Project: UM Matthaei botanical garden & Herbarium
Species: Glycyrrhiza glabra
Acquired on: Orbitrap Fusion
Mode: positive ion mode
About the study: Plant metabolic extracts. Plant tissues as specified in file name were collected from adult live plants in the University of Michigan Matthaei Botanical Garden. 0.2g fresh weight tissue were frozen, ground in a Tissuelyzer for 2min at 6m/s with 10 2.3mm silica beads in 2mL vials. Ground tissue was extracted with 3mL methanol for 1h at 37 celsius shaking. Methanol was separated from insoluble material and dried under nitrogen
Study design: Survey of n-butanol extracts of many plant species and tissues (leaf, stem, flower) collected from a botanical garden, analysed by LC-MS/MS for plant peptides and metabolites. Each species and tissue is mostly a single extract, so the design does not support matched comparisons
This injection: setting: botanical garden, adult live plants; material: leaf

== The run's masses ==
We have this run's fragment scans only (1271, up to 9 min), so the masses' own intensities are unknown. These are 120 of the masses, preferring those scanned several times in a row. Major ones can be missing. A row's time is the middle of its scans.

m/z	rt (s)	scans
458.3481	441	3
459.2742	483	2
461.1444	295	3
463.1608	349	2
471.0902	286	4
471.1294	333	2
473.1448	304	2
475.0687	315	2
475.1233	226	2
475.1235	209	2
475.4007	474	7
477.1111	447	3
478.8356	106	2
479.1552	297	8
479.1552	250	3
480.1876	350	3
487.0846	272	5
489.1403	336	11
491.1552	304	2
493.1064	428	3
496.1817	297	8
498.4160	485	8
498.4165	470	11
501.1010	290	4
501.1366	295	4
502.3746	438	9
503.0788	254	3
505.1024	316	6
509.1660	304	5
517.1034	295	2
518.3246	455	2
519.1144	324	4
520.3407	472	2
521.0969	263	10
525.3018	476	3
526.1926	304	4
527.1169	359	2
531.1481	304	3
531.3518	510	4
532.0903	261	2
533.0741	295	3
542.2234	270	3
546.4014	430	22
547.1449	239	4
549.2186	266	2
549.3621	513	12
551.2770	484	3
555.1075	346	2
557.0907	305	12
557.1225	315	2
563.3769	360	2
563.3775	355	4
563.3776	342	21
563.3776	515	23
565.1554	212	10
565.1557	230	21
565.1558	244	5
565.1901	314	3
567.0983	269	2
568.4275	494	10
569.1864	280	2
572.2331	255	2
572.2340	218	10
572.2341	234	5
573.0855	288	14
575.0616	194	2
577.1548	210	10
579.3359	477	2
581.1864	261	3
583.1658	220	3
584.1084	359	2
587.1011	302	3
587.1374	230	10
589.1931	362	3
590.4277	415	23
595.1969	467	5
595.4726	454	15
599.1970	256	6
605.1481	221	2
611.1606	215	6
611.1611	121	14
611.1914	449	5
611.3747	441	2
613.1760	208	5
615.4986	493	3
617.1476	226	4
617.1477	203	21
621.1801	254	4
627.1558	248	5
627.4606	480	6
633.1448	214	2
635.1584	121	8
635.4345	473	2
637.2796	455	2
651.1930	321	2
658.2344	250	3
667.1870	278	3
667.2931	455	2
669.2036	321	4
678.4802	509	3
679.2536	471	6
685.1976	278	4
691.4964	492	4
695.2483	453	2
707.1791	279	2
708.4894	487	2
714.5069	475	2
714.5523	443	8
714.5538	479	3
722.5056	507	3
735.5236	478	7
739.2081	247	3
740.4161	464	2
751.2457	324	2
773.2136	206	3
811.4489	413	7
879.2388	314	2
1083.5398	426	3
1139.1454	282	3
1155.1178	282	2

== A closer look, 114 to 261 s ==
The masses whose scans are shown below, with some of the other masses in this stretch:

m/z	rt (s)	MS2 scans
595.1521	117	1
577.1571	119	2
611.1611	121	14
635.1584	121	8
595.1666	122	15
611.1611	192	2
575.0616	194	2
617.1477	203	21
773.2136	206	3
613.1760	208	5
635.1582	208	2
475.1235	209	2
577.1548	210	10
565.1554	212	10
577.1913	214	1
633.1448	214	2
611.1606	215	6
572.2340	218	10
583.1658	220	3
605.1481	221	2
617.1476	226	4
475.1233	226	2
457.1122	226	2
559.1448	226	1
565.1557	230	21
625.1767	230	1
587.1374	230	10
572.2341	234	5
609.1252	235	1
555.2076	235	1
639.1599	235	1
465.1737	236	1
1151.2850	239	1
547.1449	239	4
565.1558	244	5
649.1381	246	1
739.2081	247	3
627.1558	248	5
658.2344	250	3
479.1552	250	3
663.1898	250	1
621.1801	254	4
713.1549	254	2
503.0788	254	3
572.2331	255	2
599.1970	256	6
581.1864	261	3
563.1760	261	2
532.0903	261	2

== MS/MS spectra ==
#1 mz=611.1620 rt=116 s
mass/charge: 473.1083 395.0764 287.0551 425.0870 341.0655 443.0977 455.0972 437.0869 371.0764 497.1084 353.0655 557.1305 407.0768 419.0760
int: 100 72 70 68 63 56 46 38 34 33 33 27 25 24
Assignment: Composition C27H31O16+; not identified further.
Fragment ions:
557.1305 = C27H25O13+
497.1084 = C25H21O11+
473.1083 = C23H21O11+
443.0977 = C22H19O10+
371.0764 = C19H15O8+
353.0655 = C19H13O7+
341.0655 = C18H13O7+
287.0551 = C15H11O6+

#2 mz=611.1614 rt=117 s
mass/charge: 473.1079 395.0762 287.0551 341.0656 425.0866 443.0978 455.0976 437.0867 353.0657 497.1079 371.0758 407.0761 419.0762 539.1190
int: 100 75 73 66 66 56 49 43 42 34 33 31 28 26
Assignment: Composition C27H31O16+; not identified further.
Fragment ions:
539.1190 = C27H23O12+
497.1079 = C25H21O11+
473.1079 = C23H21O11+
443.0978 = C22H19O10+
371.0758 = C19H15O8+
353.0657 = C19H13O7+
341.0656 = C18H13O7+
287.0551 = C15H11O6+

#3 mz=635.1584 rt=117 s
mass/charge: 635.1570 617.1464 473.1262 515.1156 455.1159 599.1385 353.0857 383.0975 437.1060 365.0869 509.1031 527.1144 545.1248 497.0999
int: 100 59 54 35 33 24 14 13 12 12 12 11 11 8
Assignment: C27H32NaO16+; most likely C27H32O16 as [M+Na]+. No structure assigned.
Candidates for C27H32O16 [M+Na]+, with the chance of each:
0.08 O=C1CC(O)(c2ccc(O)cc2)Oc2c1c(O)c(C1OC(CO)C(O)C(O)C1O)c(O)c2C1OC(CO)C(O)C(O)C1O
0.06 O=C(CC(=O)c1c(O)c(C2OC(CO)C(O)C(O)C2O)c(O)c(C2OC(CO)C(O)C(O)C2O)c1O)c1ccc(O)cc1
0.86 none of these
Fragment ions:
635.1570 = C27H32NaO16+ precursor
617.1464 = C27H30NaO15+
545.1248 = C24H26NaO13+
527.1144 = C24H24NaO12+
515.1156 = C23H24NaO12+
473.1262 = C18H26NaO13+
455.1159 = C18H24NaO12+
383.0975 = C17H19O10+
365.0869 = C17H17O9+

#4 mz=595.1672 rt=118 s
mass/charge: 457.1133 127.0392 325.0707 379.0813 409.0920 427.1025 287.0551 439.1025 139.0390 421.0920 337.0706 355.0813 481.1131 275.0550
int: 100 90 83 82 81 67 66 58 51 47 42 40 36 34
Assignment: C27H30O15, [M+H]+: Vicenin 2 or an isomer (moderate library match). O=c1cc(-c2ccc(O)cc2)oc2c(C3OC(CO)C(O)C(O)C3O)c(O)c(C3OC(CO)C(O)C(O)C3O)c(O)c12.
Fragment ions:
481.1131 = C25H21O10+
457.1133 = C23H21O10+
427.1025 = C22H19O9+
355.0813 = C19H15O7+
337.0706 = C19H13O6+
325.0707 = C18H13O6+
287.0551 = C15H11O6+

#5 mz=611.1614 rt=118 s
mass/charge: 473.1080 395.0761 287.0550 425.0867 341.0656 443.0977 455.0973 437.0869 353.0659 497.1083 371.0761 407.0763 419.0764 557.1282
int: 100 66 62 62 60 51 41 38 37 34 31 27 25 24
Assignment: Composition C27H31O16+; not identified further.
Fragment ions:
557.1282 = C27H25O13+
497.1083 = C25H21O11+
473.1080 = C23H21O11+
443.0977 = C22H19O10+
371.0761 = C19H15O8+
353.0659 = C19H13O7+
341.0656 = C18H13O7+
287.0550 = C15H11O6+

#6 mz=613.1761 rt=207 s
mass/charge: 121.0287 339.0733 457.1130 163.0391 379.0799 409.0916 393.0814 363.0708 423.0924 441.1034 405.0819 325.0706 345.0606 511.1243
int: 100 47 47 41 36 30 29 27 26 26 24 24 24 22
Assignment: [M+H]+ of C27H32O16; a weak lead is O=C(CC(=O)c1c(O)c(C2OC(CO)C(O)C(O)C2O)c(O)c(C2OC(CO)C(O)C(O)C2O)c1O)c1ccc(O)cc1 or something close to it.
Candidates for C27H32O16 [M+H]+, with the chance of each:
0.41 O=C(CC(=O)c1c(O)c(C2OC(CO)C(O)C(O)C2O)c(O)c(C2OC(CO)C(O)C(O)C2O)c1O)c1ccc(O)cc1
0.14 O=C1CC(O)(c2ccc(O)cc2)Oc2c1c(O)c(C1OC(CO)C(O)C(O)C1O)c(O)c2C1OC(CO)C(O)C(O)C1O
0.45 none of these
Fragment ions:
511.1243 = C26H23O11+
441.1034 = C19H21O12+
423.0924 = C19H19O11+
405.0819 = C19H17O10+
393.0814 = C18H17O10+
363.0708 = C17H15O9+
345.0606 = C17H13O8+
325.0706 = C18H13O6+
163.0391 = C9H7O3+
121.0287 = C7H5O2+

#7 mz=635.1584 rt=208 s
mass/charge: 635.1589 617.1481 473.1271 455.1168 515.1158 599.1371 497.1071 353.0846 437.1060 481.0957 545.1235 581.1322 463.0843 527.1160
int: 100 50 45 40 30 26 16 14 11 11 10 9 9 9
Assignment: Comes out with scan 6, and together they fit one molecule, C27H32O16, as [M+H]+ there and [M+Na]+ here. That would make the ion C27H32NaO16+.
Candidates for C27H32O16 [M+Na]+, with the chance of each:
0.08 O=C1CC(O)(c2ccc(O)cc2)Oc2c1c(O)c(C1OC(CO)C(O)C(O)C1O)c(O)c2C1OC(CO)C(O)C(O)C1O
0.06 O=C(CC(=O)c1c(O)c(C2OC(CO)C(O)C(O)C2O)c(O)c(C2OC(CO)C(O)C(O)C2O)c1O)c1ccc(O)cc1
0.86 none of these
Fragment ions:
635.1589 = C27H32NaO16+ precursor
617.1481 = C27H30NaO15+
527.1160 = C24H24NaO12+
515.1158 = C23H24NaO12+
463.0843 = C19H20NaO12+
353.0846 = C14H18NaO9+

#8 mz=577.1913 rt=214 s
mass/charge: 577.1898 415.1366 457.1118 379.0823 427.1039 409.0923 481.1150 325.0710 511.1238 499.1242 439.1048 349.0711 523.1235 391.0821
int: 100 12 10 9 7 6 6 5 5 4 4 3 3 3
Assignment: Tentative composition C26H34NaO13+. A better scan would help confirm this.

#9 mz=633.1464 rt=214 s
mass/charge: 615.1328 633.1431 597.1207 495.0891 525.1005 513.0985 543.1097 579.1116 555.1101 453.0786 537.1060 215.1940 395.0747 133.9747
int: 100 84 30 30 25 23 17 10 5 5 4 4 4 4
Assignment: Luteolin 6-C-glucoside 8-C-arabinoside, O=c1cc(-c2ccc(O)c(O)c2)oc2c(C3OC(CO)C(O)C(O)C3O)c(O)c(C3OC(CO)C(O)C(O)C3O)c(O)c12 or a close isomer (C27H30O16, [M+Na]+).
Candidates for C27H30O16 [M+Na]+, with the chance of each:
0.29 Luteolin 6-C-glucoside 8-C-arabinoside, O=c1cc(-c2ccc(O)c(O)c2)oc2c(C3OC(CO)C(O)C(O)C3O)c(O)c(C3OC(CO)C(O)C(O)C3O)c(O)c12
0.71 none of these
Fragment ions:
633.1431 = C27H30NaO16+ precursor
615.1328 = C27H28NaO15+
555.1101 = C25H24NaO13+
543.1097 = C24H24NaO13+
537.1060 = C27H21O12+
513.0985 = C23H22NaO12+
495.0891 = C23H20NaO11+
453.0786 = C21H18NaO10+

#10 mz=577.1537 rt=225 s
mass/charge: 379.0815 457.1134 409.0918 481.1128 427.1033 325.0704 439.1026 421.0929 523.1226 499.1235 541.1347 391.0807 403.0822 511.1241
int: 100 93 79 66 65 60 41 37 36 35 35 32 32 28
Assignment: This mass peaks at the same time as that of scan 6, and together they fit one molecule, C27H32O16, as [M+H]+ there and [M+H-2H2O]+ here. So this ion is probably C27H29O14+.
Fragment ions:
541.1347 = C27H25O12+
523.1226 = C27H23O11+
511.1241 = C26H23O11+
499.1235 = C25H23O11+
481.1128 = C25H21O10+
457.1134 = C23H21O10+
439.1026 = C23H19O9+
427.1033 = C22H19O9+
409.0918 = C22H17O8+
379.0815 = C21H15O7+
325.0704 = C18H13O6+

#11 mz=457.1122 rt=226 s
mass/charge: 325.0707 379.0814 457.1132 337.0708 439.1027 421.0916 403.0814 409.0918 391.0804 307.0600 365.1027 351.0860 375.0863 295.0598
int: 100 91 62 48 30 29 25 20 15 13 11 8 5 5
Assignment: Composition C23H21O10+; not identified further. May be an in-source fragment.
Fragment ions:
457.1132 = C23H21O10+ precursor
439.1027 = C23H19O9+
421.0916 = C23H17O8+
409.0918 = C22H17O8+
403.0814 = C23H15O7+
391.0804 = C22H15O7+
379.0814 = C21H15O7+
375.0863 = C22H15O6+
365.1027 = C21H17O6+
351.0860 = C20H15O6+
337.0708 = C19H13O6+
325.0707 = C18H13O6+
307.0600 = C18H11O5+
295.0598 = C17H11O5+

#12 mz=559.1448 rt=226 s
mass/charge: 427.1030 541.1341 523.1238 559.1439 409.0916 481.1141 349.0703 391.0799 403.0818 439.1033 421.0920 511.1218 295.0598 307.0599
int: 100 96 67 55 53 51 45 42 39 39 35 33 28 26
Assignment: Composition C27H27O13+; not identified further.
Fragment ions:
559.1439 = C27H27O13+ precursor
541.1341 = C27H25O12+
523.1238 = C27H23O11+
511.1218 = C26H23O11+
481.1141 = C25H21O10+
439.1033 = C23H19O9+
427.1030 = C22H19O9+
421.0920 = C23H17O8+
409.0916 = C22H17O8+
391.0799 = C22H15O7+
349.0703 = C20H13O6+
307.0599 = C18H11O5+
295.0598 = C17H11O5+

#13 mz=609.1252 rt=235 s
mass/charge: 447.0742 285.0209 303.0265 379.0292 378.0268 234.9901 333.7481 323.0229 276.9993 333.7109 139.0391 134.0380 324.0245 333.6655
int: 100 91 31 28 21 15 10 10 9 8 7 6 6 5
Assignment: Tentative composition C30H25O14+. A better scan would help confirm this.

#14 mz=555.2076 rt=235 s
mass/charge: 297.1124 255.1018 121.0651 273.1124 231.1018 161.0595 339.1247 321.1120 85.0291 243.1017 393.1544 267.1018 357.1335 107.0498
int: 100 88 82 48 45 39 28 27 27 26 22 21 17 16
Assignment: C26H35O13+; most likely C26H34O13 as [M+H]+. No structure assigned.
Fragment ions:
393.1544 = C20H25O8+
357.1335 = C20H21O6+
297.1124 = C18H17O4+
273.1124 = C16H17O4+
267.1018 = C17H15O3+
255.1018 = C16H15O3+
243.1017 = C15H15O3+
231.1018 = C14H15O3+
161.0595 = C10H9O2+
121.0651 = C8H9O+
107.0498 = C7H7O+
85.0291 = C4H5O2+

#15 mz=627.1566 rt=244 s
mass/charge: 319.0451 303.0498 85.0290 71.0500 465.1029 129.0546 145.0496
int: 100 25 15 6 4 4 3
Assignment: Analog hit: Sinocrassoside C1 | CC1OC(Oc2cc(O)c3c(=O)c(OC4OC(CO)C(O)C(O)C4O)c(-c4ccc(O)cc4)oc3c2O)C(O)C(O)C1O | [M+H]+ | delta +15.9949 | +O. Formula C27H30O17, [M+H]+. Most simply an extra oxygen (hydroxylated or oxidized form), position undetermined. The scaffold is a hypothesis.
Fragment ions:
465.1029 = C21H21O12+
319.0451 = C15H11O8+
303.0498 = C15H11O7+
145.0496 = C6H9O4+
129.0546 = C6H9O3+
85.0290 = C4H5O2+
71.0500 = C4H7O+

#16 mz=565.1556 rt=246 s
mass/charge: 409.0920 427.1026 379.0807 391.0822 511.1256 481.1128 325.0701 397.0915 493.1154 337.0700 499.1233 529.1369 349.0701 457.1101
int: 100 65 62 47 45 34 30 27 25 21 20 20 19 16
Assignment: Level 2: Isoschaftoside | C26H28O14 | [M+H]+ | O=c1cc(-c2ccc(O)cc2)oc2c(C3OC(CO)C(O)C(O)C3O)c(O)c(C3OCC(O)C(O)C3O)c(O)c12.
Fragment ions:
529.1369 = C26H25O12+
511.1256 = C26H23O11+
499.1233 = C25H23O11+
493.1154 = C26H21O10+
481.1128 = C25H21O10+
427.1026 = C22H19O9+
397.0915 = C21H17O8+
337.0700 = C19H13O6+
325.0701 = C18H13O6+

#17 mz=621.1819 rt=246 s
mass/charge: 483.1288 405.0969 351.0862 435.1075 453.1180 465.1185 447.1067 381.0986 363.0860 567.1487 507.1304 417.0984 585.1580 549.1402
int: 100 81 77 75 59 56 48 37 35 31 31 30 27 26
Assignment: C29H33O15+; most likely C29H32O15 as [M+H]+. No structure assigned.
Fragment ions:
585.1580 = C29H29O13+
567.1487 = C29H27O12+
549.1402 = C29H25O11+
507.1304 = C27H23O10+
483.1288 = C25H23O10+
453.1180 = C24H21O9+
381.0986 = C21H17O7+
363.0860 = C21H15O6+
351.0862 = C20H15O6+

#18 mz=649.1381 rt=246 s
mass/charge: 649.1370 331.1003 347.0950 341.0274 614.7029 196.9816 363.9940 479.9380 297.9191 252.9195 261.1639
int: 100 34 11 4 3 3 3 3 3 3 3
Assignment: Comes out with scan 15, and the two masses fit one molecule, C27H30O17, as [M+H]+ there and [M+Na]+ here. That would make the ion C27H30NaO17+.
Candidates for C27H30O17 [M+Na]+, with the chance of each:
0.20 myricetin-3-rutinoside, CC1OC(OCC2OC(Oc3c(-c4cc(O)c(O)c(O)c4)oc4cc(O)cc(O)c4c3=O)C(O)C(O)C2O)C(O)C(O)C1O
0.10 myricetin-O-hexosyl-deoxyhexoside, CC1OC(OC2C(Oc3c(-c4cc(O)c(O)c(O)c4)oc4cc(O)cc(O)c4c3=O)OC(CO)C(O)C2O)C(O)C(O)C1O
0.09 CC1OC(OCC2OC(Oc3cc(O)c4c(=O)c(O)c(-c5cc(O)c(O)c(O)c5)oc4c3)C(O)C(O)C2O)C(O)C(O)C1O
0.05 myricetin 3-O-[beta-glucosyl-(1->2)-rhamnoside], CC1OC(Oc2c(-c3cc(O)c(O)c(O)c3)oc3cc(O)cc(O)c3c2=O)C(OC2OC(CO)C(O)C(O)C2O)C(O)C1O
0.04 CC1OC(Oc2cc(-c3oc4cc(O)cc(O)c4c(=O)c3O)cc(O)c2O)C(O)C(OC2OC(CO)C(O)C(O)C2O)C1O
0.52 none of these
Fragment ions:
649.1370 = C27H30NaO17+ precursor
347.0950 = C12H20NaO10+
341.0274 = C15H10NaO8+
331.1003 = C12H20NaO9+
261.1639 = C20H21+

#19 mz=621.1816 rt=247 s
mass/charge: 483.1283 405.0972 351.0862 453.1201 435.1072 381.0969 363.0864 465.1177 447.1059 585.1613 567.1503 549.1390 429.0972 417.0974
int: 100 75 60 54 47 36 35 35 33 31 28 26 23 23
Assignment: C29H33O15+; most likely C29H32O15 as [M+H]+. No structure assigned.
Fragment ions:
585.1613 = C29H29O13+
567.1503 = C29H27O12+
549.1390 = C29H25O11+
483.1283 = C25H23O10+
453.1201 = C24H21O9+
381.0969 = C21H17O7+
363.0864 = C21H15O6+
351.0862 = C20H15O6+

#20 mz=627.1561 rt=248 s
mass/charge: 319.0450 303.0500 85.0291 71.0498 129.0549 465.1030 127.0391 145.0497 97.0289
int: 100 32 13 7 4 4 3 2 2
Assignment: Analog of Sinocrassoside C1 (CC1OC(Oc2cc(O)c3c(=O)c(OC4OC(CO)C(O)C(O)C4O)c(-c4ccc(O)cc4)oc3c2O)C(O)C(O)C1O); mass difference +15.9949, +O. Ion C27H31O17+, neutral C27H30O17. Reads as an extra oxygen (hydroxylated or oxidized form). The link is tentative.
Fragment ions:
465.1030 = C21H21O12+
319.0450 = C15H11O8+
303.0500 = C15H11O7+
145.0497 = C6H9O4+
129.0549 = C6H9O3+
127.0391 = C6H7O3+
97.0289 = C5H5O2+
85.0291 = C4H5O2+
71.0498 = C4H7O+

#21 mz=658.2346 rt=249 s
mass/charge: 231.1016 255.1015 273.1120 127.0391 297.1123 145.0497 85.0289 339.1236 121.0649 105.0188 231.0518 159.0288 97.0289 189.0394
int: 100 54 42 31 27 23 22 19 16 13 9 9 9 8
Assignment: C29H40NO16+; most likely C29H36O16 as [M+NH4]+. No structure assigned.
Fragment ions:
339.1236 = C20H19O5+
297.1123 = C18H17O4+
273.1120 = C16H17O4+
255.1015 = C16H15O3+
231.1016 = C14H15O3+
189.0394 = C7H9O6+
159.0288 = C6H7O5+
145.0497 = C6H9O4+
127.0391 = C6H7O3+
121.0649 = C8H9O+
105.0188 = C3H5O4+
97.0289 = C5H5O2+
85.0289 = C4H5O2+

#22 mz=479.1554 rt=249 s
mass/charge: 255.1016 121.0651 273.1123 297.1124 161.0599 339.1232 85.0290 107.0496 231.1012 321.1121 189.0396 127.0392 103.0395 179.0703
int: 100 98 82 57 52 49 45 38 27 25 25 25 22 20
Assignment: C23H27O11+; most likely C23H26O11 as [M+H]+. No structure assigned.
Fragment ions:
339.1232 = C20H19O5+
321.1121 = C20H17O4+
297.1124 = C18H17O4+
273.1123 = C16H17O4+
255.1016 = C16H15O3+
231.1012 = C14H15O3+
189.0396 = C7H9O6+
179.0703 = C10H11O3+
161.0599 = C10H9O2+
127.0392 = C6H7O3+
121.0651 = C8H9O+
107.0496 = C7H7O+
103.0395 = C4H7O3+
85.0290 = C4H5O2+

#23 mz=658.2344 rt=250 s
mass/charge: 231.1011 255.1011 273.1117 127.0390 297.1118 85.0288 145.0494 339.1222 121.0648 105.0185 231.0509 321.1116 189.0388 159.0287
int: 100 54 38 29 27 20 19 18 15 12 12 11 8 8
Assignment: C29H40NO16+; most likely C29H36O16 as [M+NH4]+. No structure assigned.
Fragment ions:
339.1222 = C20H19O5+
321.1116 = C20H17O4+
297.1118 = C18H17O4+
273.1117 = C16H17O4+
255.1011 = C16H15O3+
231.1011 = C14H15O3+
231.0509 = C9H11O7+
189.0388 = C7H9O6+
159.0287 = C6H7O5+
145.0494 = C6H9O4+
127.0390 = C6H7O3+
121.0648 = C8H9O+
105.0185 = C3H5O4+
85.0288 = C4H5O2+

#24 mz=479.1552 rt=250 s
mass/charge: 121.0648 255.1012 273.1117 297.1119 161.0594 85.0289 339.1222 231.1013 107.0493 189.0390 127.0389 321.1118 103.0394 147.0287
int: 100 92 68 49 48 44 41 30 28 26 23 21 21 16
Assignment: C23H27O11+; most likely C23H26O11 as [M+H]+. No structure assigned. Class: Stilbenes.
Fragment ions:
339.1222 = C20H19O5+
321.1118 = C20H17O4+
297.1119 = C18H17O4+
273.1117 = C16H17O4+
255.1012 = C16H15O3+
231.1013 = C14H15O3+
189.0390 = C7H9O6+
161.0594 = C10H9O2+
147.0287 = C5H7O5+
127.0389 = C6H7O3+
121.0648 = C8H9O+
107.0493 = C7H7O+
103.0394 = C4H7O3+
85.0289 = C4H5O2+

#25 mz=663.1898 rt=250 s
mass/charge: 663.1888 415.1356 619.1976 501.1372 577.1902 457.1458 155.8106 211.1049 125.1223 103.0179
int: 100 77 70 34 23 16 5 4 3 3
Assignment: Comes out with scan 21, and the two masses fit one molecule, C29H36O16, as [M+NH4]+ there and [M+Na]+ here. So this ion is probably C29H36NaO16+.
Candidates for C29H36O16 [M+Na]+, with the chance of each:
0.05 O=C(O)CC(=O)OCC1OC(Oc2cc(O)cc(CCc3ccc(OC4OC(CO)C(O)C(O)C4O)cc3)c2)C(O)C(O)C1O (in silico)
0.05 O=C(O)CC(=O)OCC1OC(Oc2cc(CCc3ccc(O)cc3)cc(OC3OC(CO)C(O)C(O)C3O)c2)C(O)C(O)C1O (in silico)
0.90 none of these
Fragment ions:
663.1888 = C29H36NaO16+ precursor
619.1976 = C28H36NaO14+
577.1902 = C26H34NaO13+
501.1372 = C23H26NaO11+
457.1458 = C22H26NaO9+
415.1356 = C20H24NaO8+

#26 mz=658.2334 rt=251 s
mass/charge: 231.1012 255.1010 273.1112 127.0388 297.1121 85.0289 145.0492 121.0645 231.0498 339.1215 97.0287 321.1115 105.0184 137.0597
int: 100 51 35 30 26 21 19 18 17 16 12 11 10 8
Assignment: C29H40NO16+; most likely C29H36O16 as [M+NH4]+. No structure assigned.
Fragment ions:
339.1215 = C20H19O5+
321.1115 = C20H17O4+
297.1121 = C18H17O4+
273.1112 = C16H17O4+
255.1010 = C16H15O3+
231.1012 = C14H15O3+
231.0498 = C9H11O7+
145.0492 = C6H9O4+
137.0597 = C8H9O2+
127.0388 = C6H7O3+
121.0645 = C8H9O+
105.0184 = C3H5O4+
97.0287 = C5H5O2+
85.0289 = C4H5O2+

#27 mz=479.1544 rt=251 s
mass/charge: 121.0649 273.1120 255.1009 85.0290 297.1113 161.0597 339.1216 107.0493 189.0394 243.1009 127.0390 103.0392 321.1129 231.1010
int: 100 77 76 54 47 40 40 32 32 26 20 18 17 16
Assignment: Composition C23H27O11+; not identified further.
Fragment ions:
339.1216 = C20H19O5+
321.1129 = C20H17O4+
297.1113 = C18H17O4+
273.1120 = C16H17O4+
255.1009 = C16H15O3+
243.1009 = C15H15O3+
231.1010 = C14H15O3+
189.0394 = C7H9O6+
161.0597 = C10H9O2+
127.0390 = C6H7O3+
121.0649 = C8H9O+
107.0493 = C7H7O+
103.0392 = C4H7O3+
85.0290 = C4H5O2+

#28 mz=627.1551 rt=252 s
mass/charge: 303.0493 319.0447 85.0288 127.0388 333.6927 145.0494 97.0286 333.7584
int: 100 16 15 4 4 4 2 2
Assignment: C27H31O17+; most likely C27H30O17 as [M+H]+. No structure assigned. Class: Flavonoids.
Candidates for C27H30O17 [M+H]+, with the chance of each:
0.24 q-Gal-glu, O=c1c(OC2OC(CO)C(O)C(O)C2O)c(-c2ccc(O)c(O)c2)oc2cc(OC3OC(CO)C(O)C(O)C3O)cc(O)c12
0.07 Quercetin 3-gentiobioside, O=c1c(OC2OC(COC3OC(CO)C(O)C(O)C3O)C(O)C(O)C2O)c(-c2ccc(O)c(O)c2)oc2cc(O)cc(O)c12
0.07 Quercetin 3-O-sophoroside, O=c1c(OC2OC(CO)C(O)C(O)C2OC2OC(CO)C(O)C(O)C2O)c(-c2ccc(O)c(O)c2)oc2cc(O)cc(O)c12
0.04 Quercetin-3,4'-O-di-beta-glucoside, O=c1c(OC2OC(CO)C(O)C(O)C2O)c(-c2ccc(OC3OC(CO)C(O)C(O)C3O)c(O)c2)oc2cc(O)cc(O)c12
0.04 Quercetin 3-beta-laminaribioside, O=c1c(OC2OC(CO)C(O)C(OC3OC(CO)C(O)C(O)C3O)C2O)c(-c2ccc(O)c(O)c2)oc2cc(O)cc(O)c12
0.54 none of these
Fragment ions:
319.0447 = C15H11O8+
303.0493 = C15H11O7+
127.0388 = C6H7O3+
85.0288 = C4H5O2+

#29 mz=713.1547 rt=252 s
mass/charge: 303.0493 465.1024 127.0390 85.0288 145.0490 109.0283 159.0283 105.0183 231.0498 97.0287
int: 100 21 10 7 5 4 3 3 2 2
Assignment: C30H33O20+; most likely C30H32O20 as [M+H]+. No structure assigned. Class: Flavonoids.
Candidates for C30H32O20 [M+H]+, with the chance of each:
0.13 O=C(O)CC(=O)OCC1OC(Oc2c(-c3ccc(OC4OC(CO)C(O)C(O)C4O)c(O)c3)oc3cc(O)cc(O)c3c2=O)C(O)C(O)C1O
0.11 O=C(O)CC(=O)OCC1OC(OCC2OC(Oc3c(-c4ccc(O)c(O)c4)oc4cc(O)cc(O)c4c3=O)C(O)C(O)C2O)C(O)C(O)C1O (in silico)
0.03 O=C(O)CC(=O)OCC1OC(Oc2c(-c3ccc(O)c(OC4OC(CO)C(O)C(O)C4O)c3)oc3cc(O)cc(O)c3c2=O)C(O)C(O)C1O (in silico)
0.73 none of these
Fragment ions:
465.1024 = C21H21O12+
303.0493 = C15H11O7+
145.0490 = C6H9O4+
127.0390 = C6H7O3+
109.0283 = C6H5O2+
85.0288 = C4H5O2+

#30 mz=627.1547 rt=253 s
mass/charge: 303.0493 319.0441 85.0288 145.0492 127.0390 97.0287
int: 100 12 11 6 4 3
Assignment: Level 2: Quercetin 3-O-sophoroside | C27H30O17 | [M+H]+ | O=c1c(OC2OC(CO)C(O)C(O)C2OC2OC(CO)C(O)C(O)C2O)c(-c2ccc(O)c(O)c2)oc2cc(O)cc(O)c12 Could also be O=c1c(OC2OC(CO)C(OC3OC(CO)C(O)C(O)C3O)C(O)C2O)c(-c2ccc(O)c(O)c2)oc2cc(O)cc(O)c12.
Fragment ions:
303.0493 = C15H11O7+
145.0492 = C6H9O4+
127.0390 = C6H7O3+
97.0287 = C5H5O2+
85.0288 = C4H5O2+

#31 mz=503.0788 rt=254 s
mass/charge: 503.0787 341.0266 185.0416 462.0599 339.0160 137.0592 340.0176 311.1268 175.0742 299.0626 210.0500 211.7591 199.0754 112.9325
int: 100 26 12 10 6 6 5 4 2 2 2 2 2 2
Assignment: C21H20NaO13+; most likely C21H20O13 as [M+Na]+. No structure assigned.
Candidates for C21H20O13 [M+Na]+, with the chance of each:
0.05 Myricetin-3-O-galactoside, O=c1c(OC2OC(CO)C(O)C(O)C2O)c(-c2cc(O)c(O)c(O)c2)oc2cc(O)cc(O)c12
0.05 Gossypin, O=c1c(O)c(-c2ccc(O)c(O)c2)oc2c(OC3OC(CO)C(O)C(O)C3O)c(O)cc(O)c12
0.05 Quercetagitrin, O=c1c(O)c(-c2ccc(O)c(O)c2)oc2cc(OC3OC(CO)C(O)C(O)C3O)c(O)c(O)c12
0.03 Cannabiscitrin, O=c1c(O)c(-c2cc(O)c(O)c(OC3OC(CO)C(O)C(O)C3O)c2)oc2cc(O)cc(O)c12
0.82 none of these
Fragment ions:
503.0787 = C21H20NaO13+ precursor
341.0266 = C15H10NaO8+
340.0176 = C15H9NaO8+•
339.0160 = C8H12NaO13+
299.0626 = C9H15O11+
199.0754 = C13H11O2+
185.0416 = C6H10NaO5+
137.0592 = C8H9O2+

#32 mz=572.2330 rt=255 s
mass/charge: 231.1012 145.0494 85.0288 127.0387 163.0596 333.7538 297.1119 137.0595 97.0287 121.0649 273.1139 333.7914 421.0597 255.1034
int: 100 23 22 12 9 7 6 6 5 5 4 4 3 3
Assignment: C26H38NO13+; most likely C26H34O13 as [M+NH4]+. No structure assigned. Class: Stilbenes.
Fragment ions:
297.1119 = C18H17O4+
273.1139 = C16H17O4+
231.1012 = C14H15O3+
163.0596 = C6H11O5+
145.0494 = C6H9O4+
137.0595 = C8H9O2+
127.0387 = C6H7O3+
121.0649 = C8H9O+
97.0287 = C5H5O2+
85.0288 = C4H5O2+

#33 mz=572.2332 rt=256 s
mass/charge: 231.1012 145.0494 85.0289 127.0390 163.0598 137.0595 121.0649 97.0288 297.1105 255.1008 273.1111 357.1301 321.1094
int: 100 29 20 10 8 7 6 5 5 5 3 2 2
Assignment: C26H38NO13+; most likely C26H34O13 as [M+NH4]+. No structure assigned.
Fragment ions:
255.1008 = C16H15O3+
231.1012 = C14H15O3+
163.0598 = C6H11O5+
145.0494 = C6H9O4+
137.0595 = C8H9O2+
127.0390 = C6H7O3+
121.0649 = C8H9O+
97.0288 = C5H5O2+
85.0289 = C4H5O2+

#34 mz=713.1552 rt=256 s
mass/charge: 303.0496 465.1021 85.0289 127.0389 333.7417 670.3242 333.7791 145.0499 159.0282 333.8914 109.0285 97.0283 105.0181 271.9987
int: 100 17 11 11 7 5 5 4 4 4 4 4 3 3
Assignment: C30H33O20+; most likely C30H32O20 as [M+H]+. No structure assigned.
Candidates for C30H32O20 [M+H]+, with the chance of each:
0.13 O=C(O)CC(=O)OCC1OC(Oc2c(-c3ccc(OC4OC(CO)C(O)C(O)C4O)c(O)c3)oc3cc(O)cc(O)c3c2=O)C(O)C(O)C1O
0.11 O=C(O)CC(=O)OCC1OC(OCC2OC(Oc3c(-c4ccc(O)c(O)c4)oc4cc(O)cc(O)c4c3=O)C(O)C(O)C2O)C(O)C(O)C1O (in silico)
0.03 O=C(O)CC(=O)OCC1OC(Oc2c(-c3ccc(O)c(OC4OC(CO)C(O)C(O)C4O)c3)oc3cc(O)cc(O)c3c2=O)C(O)C(O)C1O (in silico)
0.73 none of these
Fragment ions:
465.1021 = C21H21O12+
303.0496 = C15H11O7+
145.0499 = C6H9O4+
127.0389 = C6H7O3+
85.0289 = C4H5O2+

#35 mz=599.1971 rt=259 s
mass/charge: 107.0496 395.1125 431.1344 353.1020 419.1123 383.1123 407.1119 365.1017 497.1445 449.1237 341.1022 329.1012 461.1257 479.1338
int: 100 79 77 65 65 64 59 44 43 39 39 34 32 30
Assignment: Likely Phloretin + C-Hex, C-Hex, O=C(CCc1ccc(O)cc1)c1c(O)c(C2OC(CO)C(O)C(O)C2O)c(O)c(C2OC(CO)C(O)C(O)C2O)c1O (C27H34O15, [M+H]+).
Candidates for C27H34O15 [M+H]+, with the chance of each:
0.75 Phloretin + C-Hex, C-Hex, O=C(CCc1ccc(O)cc1)c1c(O)c(C2OC(CO)C(O)C(O)C2O)c(O)c(C2OC(CO)C(O)C(O)C2O)c1O
0.04 O=C(CCc1cc(C2OC(CO)C(O)C(O)C2O)c(O)c(C2OC(CO)C(O)C(O)C2O)c1)c1c(O)cc(O)cc1O
0.21 none of these
Fragment ions:
497.1445 = C26H25O10+
479.1338 = C26H23O9+
449.1237 = C25H21O8+
431.1344 = C22H23O9+
419.1123 = C24H19O7+
341.1022 = C19H17O6+
329.1012 = C18H17O6+
107.0496 = C7H7O+ hydroxybenzyl

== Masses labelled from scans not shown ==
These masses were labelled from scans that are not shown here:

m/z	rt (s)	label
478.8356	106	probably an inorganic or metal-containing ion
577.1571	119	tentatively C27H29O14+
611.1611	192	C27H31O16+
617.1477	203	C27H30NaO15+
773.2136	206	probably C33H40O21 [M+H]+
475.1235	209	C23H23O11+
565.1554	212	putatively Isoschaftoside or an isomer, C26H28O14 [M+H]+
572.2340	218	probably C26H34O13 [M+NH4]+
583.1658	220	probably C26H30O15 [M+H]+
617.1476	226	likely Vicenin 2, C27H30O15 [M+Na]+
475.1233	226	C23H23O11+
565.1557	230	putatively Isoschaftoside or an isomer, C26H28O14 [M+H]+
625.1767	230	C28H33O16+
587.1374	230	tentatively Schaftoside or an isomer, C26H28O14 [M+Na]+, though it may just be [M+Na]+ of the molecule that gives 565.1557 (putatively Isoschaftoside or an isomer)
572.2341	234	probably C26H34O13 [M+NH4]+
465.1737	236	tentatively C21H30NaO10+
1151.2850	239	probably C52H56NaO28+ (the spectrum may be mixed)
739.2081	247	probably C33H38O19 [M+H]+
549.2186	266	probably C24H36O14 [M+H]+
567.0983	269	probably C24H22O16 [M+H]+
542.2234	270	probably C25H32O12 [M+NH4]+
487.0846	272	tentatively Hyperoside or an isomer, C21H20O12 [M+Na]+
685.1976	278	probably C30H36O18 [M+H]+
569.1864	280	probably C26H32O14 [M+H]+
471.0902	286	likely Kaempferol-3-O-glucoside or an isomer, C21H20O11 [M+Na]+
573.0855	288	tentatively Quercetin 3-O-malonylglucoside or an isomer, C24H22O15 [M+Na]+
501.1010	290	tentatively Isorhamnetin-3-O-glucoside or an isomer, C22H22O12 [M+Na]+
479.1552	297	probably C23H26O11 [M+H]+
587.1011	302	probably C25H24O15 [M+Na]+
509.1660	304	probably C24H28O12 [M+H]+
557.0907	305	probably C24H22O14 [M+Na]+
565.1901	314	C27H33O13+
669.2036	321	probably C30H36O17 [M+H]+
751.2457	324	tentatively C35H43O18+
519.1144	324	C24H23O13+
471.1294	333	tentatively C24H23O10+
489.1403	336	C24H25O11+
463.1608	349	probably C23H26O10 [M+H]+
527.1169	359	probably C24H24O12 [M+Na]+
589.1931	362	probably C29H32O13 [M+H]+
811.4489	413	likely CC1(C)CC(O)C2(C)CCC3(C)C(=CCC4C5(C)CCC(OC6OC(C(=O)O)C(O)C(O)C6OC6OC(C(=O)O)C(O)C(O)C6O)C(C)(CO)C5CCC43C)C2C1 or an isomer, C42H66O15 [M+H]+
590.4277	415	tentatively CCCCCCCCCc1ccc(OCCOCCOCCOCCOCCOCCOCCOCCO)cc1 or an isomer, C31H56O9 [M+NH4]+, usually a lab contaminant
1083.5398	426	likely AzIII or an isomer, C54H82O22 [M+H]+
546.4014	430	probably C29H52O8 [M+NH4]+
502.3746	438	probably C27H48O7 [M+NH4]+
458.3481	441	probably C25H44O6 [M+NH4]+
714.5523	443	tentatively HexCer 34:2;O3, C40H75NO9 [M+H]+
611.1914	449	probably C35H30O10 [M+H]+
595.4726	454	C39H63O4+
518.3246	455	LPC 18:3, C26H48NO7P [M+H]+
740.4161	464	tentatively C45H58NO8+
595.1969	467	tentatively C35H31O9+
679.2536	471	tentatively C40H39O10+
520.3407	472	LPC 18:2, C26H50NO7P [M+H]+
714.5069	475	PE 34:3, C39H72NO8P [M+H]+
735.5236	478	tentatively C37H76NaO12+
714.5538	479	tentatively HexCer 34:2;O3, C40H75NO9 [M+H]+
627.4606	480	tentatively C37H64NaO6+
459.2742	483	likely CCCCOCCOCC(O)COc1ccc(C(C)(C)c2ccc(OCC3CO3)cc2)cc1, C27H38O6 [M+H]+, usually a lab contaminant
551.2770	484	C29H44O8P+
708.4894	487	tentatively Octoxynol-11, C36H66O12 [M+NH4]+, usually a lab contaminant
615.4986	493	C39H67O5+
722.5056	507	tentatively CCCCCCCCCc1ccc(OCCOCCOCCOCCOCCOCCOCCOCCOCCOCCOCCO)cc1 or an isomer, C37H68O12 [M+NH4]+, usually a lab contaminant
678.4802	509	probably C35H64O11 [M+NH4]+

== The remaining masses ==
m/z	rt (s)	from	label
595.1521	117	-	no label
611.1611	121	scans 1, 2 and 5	C27H31O16+
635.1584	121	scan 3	probably C27H32O16 [M+Na]+
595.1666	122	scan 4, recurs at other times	tentatively Vicenin 2 or an isomer, C27H30O15 [M+H]+ (perhaps background, or a peak's tail)
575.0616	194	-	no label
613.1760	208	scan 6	tentatively O=C(CC(=O)c1c(O)c(C2OC(CO)C(O)C(O)C2O)c(O)c(C2OC(CO)C(O)C(O)C2O)c1O)c1ccc(O)cc1 or an isomer, C27H32O16 [M+H]+
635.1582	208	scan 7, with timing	probably [M+Na]+ of the molecule that gives 613.1760 (C27H32O16)
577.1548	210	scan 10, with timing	probably [M+H-2H2O]+ of the molecule that gives 613.1760 (C27H32O16)
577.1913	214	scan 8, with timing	probably [M+Na]+ of the molecule that gives 572.2340 (C26H34O13)
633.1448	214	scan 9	Luteolin 6-C-glucoside 8-C-arabinoside or an isomer, C27H30O16 [M+Na]+
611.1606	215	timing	probably [M+H]+ of the molecule that gives 633.1448 (Luteolin 6-C-glucoside 8-C-arabinoside or an isomer)
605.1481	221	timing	probably [M+Na]+ of the molecule that gives 583.1658 (C26H30O15)
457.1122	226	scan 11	C23H21O10+
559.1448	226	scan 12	C27H27O13+
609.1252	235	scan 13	tentatively C30H25O14+
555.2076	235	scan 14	probably C26H34O13 [M+H]+
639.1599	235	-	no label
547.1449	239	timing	probably [M+H-H2O]+ of the molecule that gives 565.1558 (putatively Isoschaftoside)
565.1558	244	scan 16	putatively Isoschaftoside, C26H28O14 [M+H]+
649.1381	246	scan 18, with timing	probably [M+Na]+ of the molecule that gives 627.1558 (putatively Quercetin 3-O-sophoroside or an isomer)
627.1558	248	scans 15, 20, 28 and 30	putatively Quercetin 3-O-sophoroside or an isomer, C27H30O17 [M+H]+
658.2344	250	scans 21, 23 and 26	probably C29H36O16 [M+NH4]+
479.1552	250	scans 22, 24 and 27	probably C23H26O11 [M+H]+
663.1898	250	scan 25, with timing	probably [M+Na]+ of the molecule that gives 658.2344 (C29H36O16)
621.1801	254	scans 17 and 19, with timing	probably C29H32O15 [M+H]+, though it may just be [M+Na]+ of the molecule that gives 599.1970 (likely Phloretin + C-Hex, C-Hex)
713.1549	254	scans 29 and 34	probably C30H32O20 [M+H]+
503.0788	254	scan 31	probably C21H20O13 [M+Na]+
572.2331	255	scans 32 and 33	probably C26H34O13 [M+NH4]+
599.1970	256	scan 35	likely Phloretin + C-Hex, C-Hex, C27H34O15 [M+H]+
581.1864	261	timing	probably [M+H-H2O]+ of the molecule that gives 599.1970 (likely Phloretin + C-Hex, C-Hex)
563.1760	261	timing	probably [M+H-2H2O]+ of the molecule that gives 599.1970 (likely Phloretin + C-Hex, C-Hex)
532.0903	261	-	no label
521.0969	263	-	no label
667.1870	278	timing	probably [M+H-H2O]+ of the molecule that gives 685.1976 (C30H36O18)
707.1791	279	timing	probably [M+Na]+ of the molecule that gives 685.1976 (C30H36O18)
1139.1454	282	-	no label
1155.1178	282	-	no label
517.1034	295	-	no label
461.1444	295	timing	probably [M+H-H2O]+ of the molecule that gives 479.1552 (C23H26O11)
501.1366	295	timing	probably [M+Na]+ of the molecule that gives 479.1552 (C23H26O11)
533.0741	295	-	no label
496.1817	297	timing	probably [M+NH4]+ of the molecule that gives 479.1552 (C23H26O11)
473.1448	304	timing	probably [M+H-2H2O]+ of the molecule that gives 509.1660 (C24H28O12)
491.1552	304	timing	probably [M+H-H2O]+ of the molecule that gives 509.1660 (C24H28O12)
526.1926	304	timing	probably [M+NH4]+ of the molecule that gives 509.1660 (C24H28O12)
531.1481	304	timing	probably [M+Na]+ of the molecule that gives 509.1660 (C24H28O12)
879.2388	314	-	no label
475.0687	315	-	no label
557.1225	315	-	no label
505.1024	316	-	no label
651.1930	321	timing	probably [M+H-H2O]+ of the molecule that gives 669.2036 (C30H36O17)
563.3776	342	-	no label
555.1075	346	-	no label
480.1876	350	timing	probably [M+NH4]+ of the molecule that gives 463.1608 (C23H26O10)
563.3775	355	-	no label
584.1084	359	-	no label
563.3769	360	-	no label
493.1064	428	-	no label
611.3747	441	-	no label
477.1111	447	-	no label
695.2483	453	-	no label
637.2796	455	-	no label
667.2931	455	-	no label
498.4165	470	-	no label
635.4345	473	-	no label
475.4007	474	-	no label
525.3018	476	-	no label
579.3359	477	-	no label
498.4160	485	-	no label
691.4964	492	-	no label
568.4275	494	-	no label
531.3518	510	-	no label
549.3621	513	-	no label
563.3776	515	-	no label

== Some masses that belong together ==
- At 208 s, 3 masses probably come from one molecule, tentatively O=C(CC(=O)c1c(O)c(C2OC(CO)C(O)C(O)C2O)c(O)c(C2OC(CO)C(O)C(O)C2O)c1O)c1ccc(O)cc1 or an isomer (C27H32O16): 613.1760 [M+H]+, 635.1582 [M+Na]+ and 577.1548 [M+H-2H2O]+.
- At 214 s, 2 masses probably come from one molecule, Luteolin 6-C-glucoside 8-C-arabinoside or an isomer (C27H30O16): 633.1448 [M+Na]+ and 611.1606 [M+H]+.
- At 218 s, 2 masses probably come from one molecule, C26H34O13: 572.2340 [M+NH4]+ and 577.1913 [M+Na]+.
- At 220 s, 2 masses probably come from one molecule, C26H30O15: 583.1658 [M+H]+ and 605.1481 [M+Na]+.
- At 244 s, 2 masses probably come from one molecule, putatively Isoschaftoside (C26H28O14): 565.1558 [M+H]+ and 547.1449 [M+H-H2O]+.
- At 248 s, 2 masses probably come from one molecule, putatively Quercetin 3-O-sophoroside or an isomer (C27H30O17): 627.1558 [M+H]+ and 649.1381 [M+Na]+.
- At 250 s, 2 masses probably come from one molecule, C29H36O16: 658.2344 [M+NH4]+ and 663.1898 [M+Na]+.
- At 256 s, 3 masses probably come from one molecule, likely Phloretin + C-Hex, C-Hex (C27H34O15): 599.1970 [M+H]+, 581.1864 [M+H-H2O]+ and 563.1760 [M+H-2H2O]+.
- At 278 s, 3 masses probably come from one molecule, C30H36O18: 685.1976 [M+H]+, 707.1791 [M+Na]+ and 667.1870 [M+H-H2O]+.
- At 297 s, 4 masses probably come from one molecule, C23H26O11: 479.1552 [M+H]+, 501.1366 [M+Na]+, 496.1817 [M+NH4]+ and 461.1444 [M+H-H2O]+.
- At 304 s, 5 masses probably come from one molecule, C24H28O12: 509.1660 [M+H]+, 531.1481 [M+Na]+, 526.1926 [M+NH4]+, 491.1552 [M+H-H2O]+ and 473.1448 [M+H-2H2O]+.
- At 321 s, 2 masses probably come from one molecule, C30H36O17: 669.2036 [M+H]+ and 651.1930 [M+H-H2O]+.
- At 349 s, 2 masses probably come from one molecule, C23H26O10: 463.1608 [M+H]+ and 480.1876 [M+NH4]+.